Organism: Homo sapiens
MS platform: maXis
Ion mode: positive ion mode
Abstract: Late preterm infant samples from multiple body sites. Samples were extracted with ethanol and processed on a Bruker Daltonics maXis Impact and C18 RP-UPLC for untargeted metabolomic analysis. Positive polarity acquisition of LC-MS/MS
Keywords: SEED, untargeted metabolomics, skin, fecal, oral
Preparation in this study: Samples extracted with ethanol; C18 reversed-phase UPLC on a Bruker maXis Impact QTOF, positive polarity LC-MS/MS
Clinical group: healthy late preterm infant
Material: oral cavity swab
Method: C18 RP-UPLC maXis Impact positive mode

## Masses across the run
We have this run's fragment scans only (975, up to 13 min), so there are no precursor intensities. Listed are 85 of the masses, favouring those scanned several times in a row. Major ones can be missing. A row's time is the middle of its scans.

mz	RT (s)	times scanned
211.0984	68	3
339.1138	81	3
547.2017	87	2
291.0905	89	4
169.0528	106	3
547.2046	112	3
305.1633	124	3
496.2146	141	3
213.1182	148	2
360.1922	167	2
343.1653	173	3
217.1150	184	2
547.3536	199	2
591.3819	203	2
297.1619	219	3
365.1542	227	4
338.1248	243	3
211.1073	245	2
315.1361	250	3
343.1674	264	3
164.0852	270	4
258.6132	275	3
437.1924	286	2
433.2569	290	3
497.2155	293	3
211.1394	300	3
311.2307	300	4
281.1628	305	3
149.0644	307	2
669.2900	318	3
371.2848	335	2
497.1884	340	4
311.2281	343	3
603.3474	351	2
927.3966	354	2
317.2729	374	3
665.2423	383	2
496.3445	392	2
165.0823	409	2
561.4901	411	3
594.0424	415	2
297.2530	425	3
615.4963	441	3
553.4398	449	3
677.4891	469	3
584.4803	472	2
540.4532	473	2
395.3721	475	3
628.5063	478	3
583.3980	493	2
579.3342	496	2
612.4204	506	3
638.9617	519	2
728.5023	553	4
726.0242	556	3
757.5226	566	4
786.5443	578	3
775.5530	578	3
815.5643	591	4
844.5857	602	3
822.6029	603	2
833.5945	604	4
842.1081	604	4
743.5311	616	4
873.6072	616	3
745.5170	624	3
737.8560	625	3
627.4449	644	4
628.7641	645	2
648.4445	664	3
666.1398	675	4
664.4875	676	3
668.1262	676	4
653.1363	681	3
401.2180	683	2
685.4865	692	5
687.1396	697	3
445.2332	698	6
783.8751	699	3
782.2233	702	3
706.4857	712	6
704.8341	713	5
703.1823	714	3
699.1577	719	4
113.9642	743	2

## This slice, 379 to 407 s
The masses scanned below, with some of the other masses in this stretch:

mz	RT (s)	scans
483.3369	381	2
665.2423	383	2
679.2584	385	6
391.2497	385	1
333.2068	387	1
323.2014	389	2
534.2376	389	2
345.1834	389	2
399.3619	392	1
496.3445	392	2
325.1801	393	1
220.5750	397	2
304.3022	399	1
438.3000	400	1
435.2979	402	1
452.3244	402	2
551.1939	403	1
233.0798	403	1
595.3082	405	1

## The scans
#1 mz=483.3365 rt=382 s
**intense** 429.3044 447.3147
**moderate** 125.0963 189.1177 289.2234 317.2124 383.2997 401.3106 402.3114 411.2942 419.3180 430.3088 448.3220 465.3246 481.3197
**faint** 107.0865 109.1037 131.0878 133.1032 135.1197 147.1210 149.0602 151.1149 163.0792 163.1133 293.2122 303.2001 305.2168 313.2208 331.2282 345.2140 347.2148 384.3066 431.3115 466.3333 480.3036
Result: Composition C27H47O7+; not identified further. A better scan would help confirm this. (p = 0.91).
Peak assignments: 465.3246 C27H45O6+ (H2O lost); 447.3147 C27H43O5+ (2 H2O lost); 429.3044 C27H41O4+ (3 H2O lost); 419.3180 C26H43O4+ (CH2O2 + H2O lost); 411.2942 C27H39O3+; 401.3106 C26H41O3+; 383.2997 C26H39O2+; 293.2122 C18H29O3+; 163.1133 C11H15O+; 149.0602 C9H9O2+; 133.1032 C10H13+; 125.0963 C8H13O+; 107.0865 C8H11+

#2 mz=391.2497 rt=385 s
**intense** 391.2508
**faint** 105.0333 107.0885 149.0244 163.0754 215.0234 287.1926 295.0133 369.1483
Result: Tentative composition C23H35O5+. A better scan would help confirm this.

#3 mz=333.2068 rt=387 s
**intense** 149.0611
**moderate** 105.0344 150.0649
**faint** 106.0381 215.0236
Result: Tentative composition C18H30NaO4+. This ion alone may not settle the call. (p = 0.57).
Peak assignments: 149.0611 C9H9O2+; 105.0344 C7H5O+

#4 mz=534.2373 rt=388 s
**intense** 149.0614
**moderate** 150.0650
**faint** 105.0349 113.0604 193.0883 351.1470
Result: Ion C27H36NO10+, likely [M+NH4]+ of C27H32O10; structure open. (p = 0.86). Likely class: Benzene and substituted derivatives. A better scan would help confirm this.
Ranked candidates for C27H32O10 [M+NH4]+: O=C(CCCC(=O)OCCOCCOC(=O)c1ccccc1)OCCOCCOC(=O)c1ccccc1 (in silico), p=13%; CC(CC(=O)OCCOCCOC(=O)c1ccccc1)C(=O)OCCOCCOC(=O)c1ccccc1 (in silico), p=3%; none of these, p=84%
Peak assignments: 149.0614 C9H9O2+; 105.0349 C7H5O+

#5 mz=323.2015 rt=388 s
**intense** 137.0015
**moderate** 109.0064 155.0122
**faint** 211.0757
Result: Ion C15H32O5P+, likely [M+H]+ of C15H31O5P; structure open. (p = 0.79). Likely class: Organic phosphonic acids and derivatives.
Ranked candidates for C15H31O5P [M+H]+: butyl 3-dibutoxyphosphorylpropanoate, CCCCOC(=O)CCP(=O)(OCCCC)OCCCC, p=49%; none of these, p=51%
Peak assignments: 137.0015 C3H6O4P+; 109.0064 C2H6O3P+

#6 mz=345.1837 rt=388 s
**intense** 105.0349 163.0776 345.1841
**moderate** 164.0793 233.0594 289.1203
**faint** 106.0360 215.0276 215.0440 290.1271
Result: Appears at about the same time as scan 5, and together they fit one molecule, C15H31O5P, as [M+H]+ there and [M+Na]+ here. The ion is then C15H31NaO5P+.
Ranked candidates for C15H31O5P [M+Na]+: butyl 3-dibutoxyphosphorylpropanoate, CCCCOC(=O)CCP(=O)(OCCCC)OCCCC, p=33%; butyl 2-dibutoxyphosphorylpropanoate, CCCCOC(=O)C(C)P(=O)(OCCCC)OCCCC, p=5%; none of these, p=62%
Peak assignments: 345.1841 precursor; 289.1203 C11H23NaO5P+ (C4H8 lost); 215.0440 C7H13NaO4P+; 105.0349 C7H5O+

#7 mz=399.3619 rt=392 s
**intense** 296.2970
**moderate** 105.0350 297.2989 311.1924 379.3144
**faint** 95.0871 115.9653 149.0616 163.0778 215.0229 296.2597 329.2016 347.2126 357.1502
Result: Tentative composition C23H47N2O3+. (p = 0.55).
Ranked candidates for C23H46N2O3 [M+H]+: pendecamaine, CCCCCCCCCCCCCCCC(=O)NCCC[N+](C)(C)CC(=O)[O-], p=39%; none of these, p=61%
Peak assignments: 296.2970 C19H38NO+; 296.2597 C18H34NO2+; 149.0616 C9H9O2+; 105.0350 C7H5O+; 95.0871 C7H11+

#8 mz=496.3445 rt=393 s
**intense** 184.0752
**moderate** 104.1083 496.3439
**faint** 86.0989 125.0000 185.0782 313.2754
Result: [M]+ of LPC 16:0, C24H51NO7P; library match, given at the level the spectrum supports. The spectrum gives chain length, not branching or attachment site.
Peak assignments: 496.3439 precursor; 313.2754 C19H37O3+; 125.0000 C2H6O4P+; 104.1083 C5H14NO+

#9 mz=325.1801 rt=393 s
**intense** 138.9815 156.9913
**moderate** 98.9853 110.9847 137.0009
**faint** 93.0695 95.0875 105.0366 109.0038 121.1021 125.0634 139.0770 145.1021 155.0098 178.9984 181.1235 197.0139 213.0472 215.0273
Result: Ion C14H30O6P+, likely [M+H]+ of C14H29O6P; structure open. (p = 0.76).
Ranked candidates for C14H29O6P [M+H]+: CCCCOC(=O)COP(=O)(OCCCC)OCCCC (in silico), p=10%; none of these, p=90%
Peak assignments: 156.9913 C2H6O6P+; 155.0098 C3H8O5P+; 137.0009 C3H6O4P+; 121.1021 C9H13+; 110.9847 CH4O4P+; 98.9853 H4O4P+; 93.0695 C7H9+

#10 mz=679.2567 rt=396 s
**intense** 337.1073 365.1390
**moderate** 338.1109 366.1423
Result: Tentative composition C38H40NaO10+. This ion alone may not settle the call. (p = 0.50)

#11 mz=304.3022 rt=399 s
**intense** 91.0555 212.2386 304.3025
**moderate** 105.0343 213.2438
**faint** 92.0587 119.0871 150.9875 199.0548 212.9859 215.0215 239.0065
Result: [M]+ of C21H38N: Benzododecinium, CCCCCCCCCCCC[N+](C)(C)Cc1ccccc1, or an isomer much like it. (p = 0.94). Likely class: Benzene and substituted derivatives.
Peak assignments: 304.3025 precursor; 212.2386 C14H30N+ (C7H8 lost); 119.0871 C9H11+; 91.0555 C7H7+

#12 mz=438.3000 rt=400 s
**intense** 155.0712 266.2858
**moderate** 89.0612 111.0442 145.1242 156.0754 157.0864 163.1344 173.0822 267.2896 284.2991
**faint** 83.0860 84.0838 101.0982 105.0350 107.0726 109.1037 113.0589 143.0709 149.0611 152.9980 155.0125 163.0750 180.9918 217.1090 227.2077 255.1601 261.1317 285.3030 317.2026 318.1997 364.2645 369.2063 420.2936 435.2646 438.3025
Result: Tentatively the lipid LPE O-16:1 (C21H44NO6P, [M+H]+). (p = 0.52).
Peak assignments: 438.3025 precursor; 364.2645 C18H39NO4P+ (C3H6O2 lost); 266.2858 C18H36N+; 180.9918 C4H6O6P+; 163.1344 C8H19O3+; 157.0864 C8H13O3+; 155.0712 C8H11O3+; 149.0611 C9H9O2+; 145.1242 C8H17O2+; 113.0589 C6H9O2+; 111.0442 C6H7O2+; 105.0350 C7H5O+; 83.0860 C6H11+

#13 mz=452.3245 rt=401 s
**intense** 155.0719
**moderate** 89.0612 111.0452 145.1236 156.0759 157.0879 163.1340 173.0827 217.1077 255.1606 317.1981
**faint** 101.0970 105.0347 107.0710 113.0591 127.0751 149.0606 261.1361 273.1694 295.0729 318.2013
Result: [M+NH4]+ of C22H42O8; best candidate, uncertain: Bis[2-(2-butoxyethoxy)ethyl] hexandioate, CCCCOCCOCCOC(=O)CCCCC(=O)OCCOCCOCCCC. (p = 0.67).
Ranked candidates for C22H42O8 [M+NH4]+: Bis[2-(2-butoxyethoxy)ethyl] hexandioate, CCCCOCCOCCOC(=O)CCCCC(=O)OCCOCCOCCCC, p=67%; bis[2-[2-(2-methylpropoxy)ethoxy]ethyl] hexanedioate, CC(C)COCCOCCOC(=O)CCCCC(=O)OCCOCCOCC(C)C, p=5%; none of these, p=28%
Peak assignments: 217.1077 C10H17O5+; 173.0827 C8H13O4+; 163.1340 C8H19O3+; 157.0879 C8H13O3+; 155.0719 C8H11O3+; 145.1236 C8H17O2+; 113.0591 C6H9O2+; 111.0452 C6H7O2+; 107.0710 C4H11O3+; 105.0347 C7H5O+; 101.0970 C6H13O+; 89.0612 C4H9O2+

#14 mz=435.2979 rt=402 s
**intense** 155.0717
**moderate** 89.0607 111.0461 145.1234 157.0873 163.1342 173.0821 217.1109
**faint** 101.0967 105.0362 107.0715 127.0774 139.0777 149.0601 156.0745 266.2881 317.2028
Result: Elutes with scan 13, and the two masses fit one molecule, C22H42O8, as [M+NH4]+ there and [M+H]+ here. Tentative: Bis[2-(2-butoxyethoxy)ethyl] hexandioate (C22H42O8, [M+H]+), CCCCOCCOCCOC(=O)CCCCC(=O)OCCOCCOCCCC, or a close isomer.
Peak assignments: 173.0821 C8H13O4+; 163.1342 C8H19O3+; 157.0873 C8H13O3+; 155.0717 C8H11O3+; 145.1234 C8H17O2+; 127.0774 C7H11O2+; 111.0461 C6H7O2+; 107.0715 C4H11O3+; 101.0967 C6H13O+; 89.0607 C4H9O2+

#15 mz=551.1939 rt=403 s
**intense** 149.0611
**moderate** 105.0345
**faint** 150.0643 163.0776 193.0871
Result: Composition C30H31O10+; not identified further. (p = 0.99). Likely class: Benzene and substituted derivatives.
Peak assignments: 193.0871 C11H13O3+; 149.0611 C9H9O2+; 105.0345 C7H5O+

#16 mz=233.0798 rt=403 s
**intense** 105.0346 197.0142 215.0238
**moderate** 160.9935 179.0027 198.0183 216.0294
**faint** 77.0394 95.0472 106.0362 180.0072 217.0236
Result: Composition C11H14NaO4+; not identified further. This ion alone may not settle the call. Some main peaks are unassigned, so the spectrum may be mixed.

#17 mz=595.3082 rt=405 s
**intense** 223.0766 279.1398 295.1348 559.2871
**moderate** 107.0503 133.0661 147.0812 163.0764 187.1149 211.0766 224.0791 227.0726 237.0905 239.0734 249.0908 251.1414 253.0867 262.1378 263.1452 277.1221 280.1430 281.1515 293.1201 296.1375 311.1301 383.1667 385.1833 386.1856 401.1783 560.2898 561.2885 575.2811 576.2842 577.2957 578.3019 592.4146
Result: Neutral losses: H2O to 577.2957, 2 H2O to 559.2871. Formula candidates: C38H43O6+, score 0.52; C39H39N4O2+, score 0.10. Under C38H43O6+: fragments: 577.2957 C38H41O5+, 559.2871 C38H39O4+, 401.1783 C26H25O4+, 385.1833 C26H25O3+, 383.1667 C26H23O3+, 311.1301 C19H19O4+, 295.1348 C19H19O3+, 293.1201 C19H17O3+, 281.1515 C19H21O2+, 279.1398 C19H19O2+, 277.1221 C19H17O2+, 263.1452 C19H19O+, 253.0867 C16H13O3+, 251.1414 C18H19O+, 249.0908 C17H13O2+, 239.0734 C15H11O3+, 237.0905 C16H13O2+, 227.0726 C14H11O3+, 223.0766 C15H11O2+, 211.0766 C14H11O2+, 163.0764 C10H11O2+, 147.0812 C10H11O+, 133.0661 C9H9O+, 107.0503 C7H7O+.

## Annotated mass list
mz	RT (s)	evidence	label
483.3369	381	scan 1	probably C27H47O7+
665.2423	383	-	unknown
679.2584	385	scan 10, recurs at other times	tentatively C38H40NaO10+ (perhaps background, or a peak's tail)
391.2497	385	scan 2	tentatively C23H35O5+
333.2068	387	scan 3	tentatively C18H30NaO4+
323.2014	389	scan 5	probably C15H31O5P [M+H]+
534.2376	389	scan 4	probably C27H32O10 [M+NH4]+
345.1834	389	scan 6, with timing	probably [M+Na]+ of the molecule that gives 323.2014 (C15H31O5P)
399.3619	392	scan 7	tentatively C23H47N2O3+
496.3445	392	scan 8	putatively LPC 16:0, C24H51NO7P [M]+
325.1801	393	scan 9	probably C14H29O6P [M+H]+
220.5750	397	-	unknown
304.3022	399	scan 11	Benzododecinium or an isomer, C21H38N [M]+, usually a lab contaminant
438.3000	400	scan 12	tentatively LPE O-16:1, C21H44NO6P [M+H]+
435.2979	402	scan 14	tentatively Bis[2-(2-butoxyethoxy)ethyl] hexandioate or an isomer, C22H42O8 [M+H]+, usually a lab contaminant
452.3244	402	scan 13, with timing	probably [M+NH4]+ of the molecule that gives 435.2979 (tentatively Bis[2-(2-butoxyethoxy)ethyl] hexandioate or an isomer), usually a lab contaminant
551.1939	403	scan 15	C30H31O10+
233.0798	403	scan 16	probably C11H14NaO4+ (the spectrum may be mixed)
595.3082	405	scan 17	unknown

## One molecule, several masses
- At 389 s, 2 masses probably come from one molecule, C15H31O5P: 323.2014 [M+H]+ and 345.1834 [M+Na]+.
- At 402 s, 2 masses probably come from one molecule, tentatively Bis[2-(2-butoxyethoxy)ethyl] hexandioate or an isomer (C22H42O8), usually a lab contaminant: 435.2979 [M+H]+ and 452.3244 [M+NH4]+.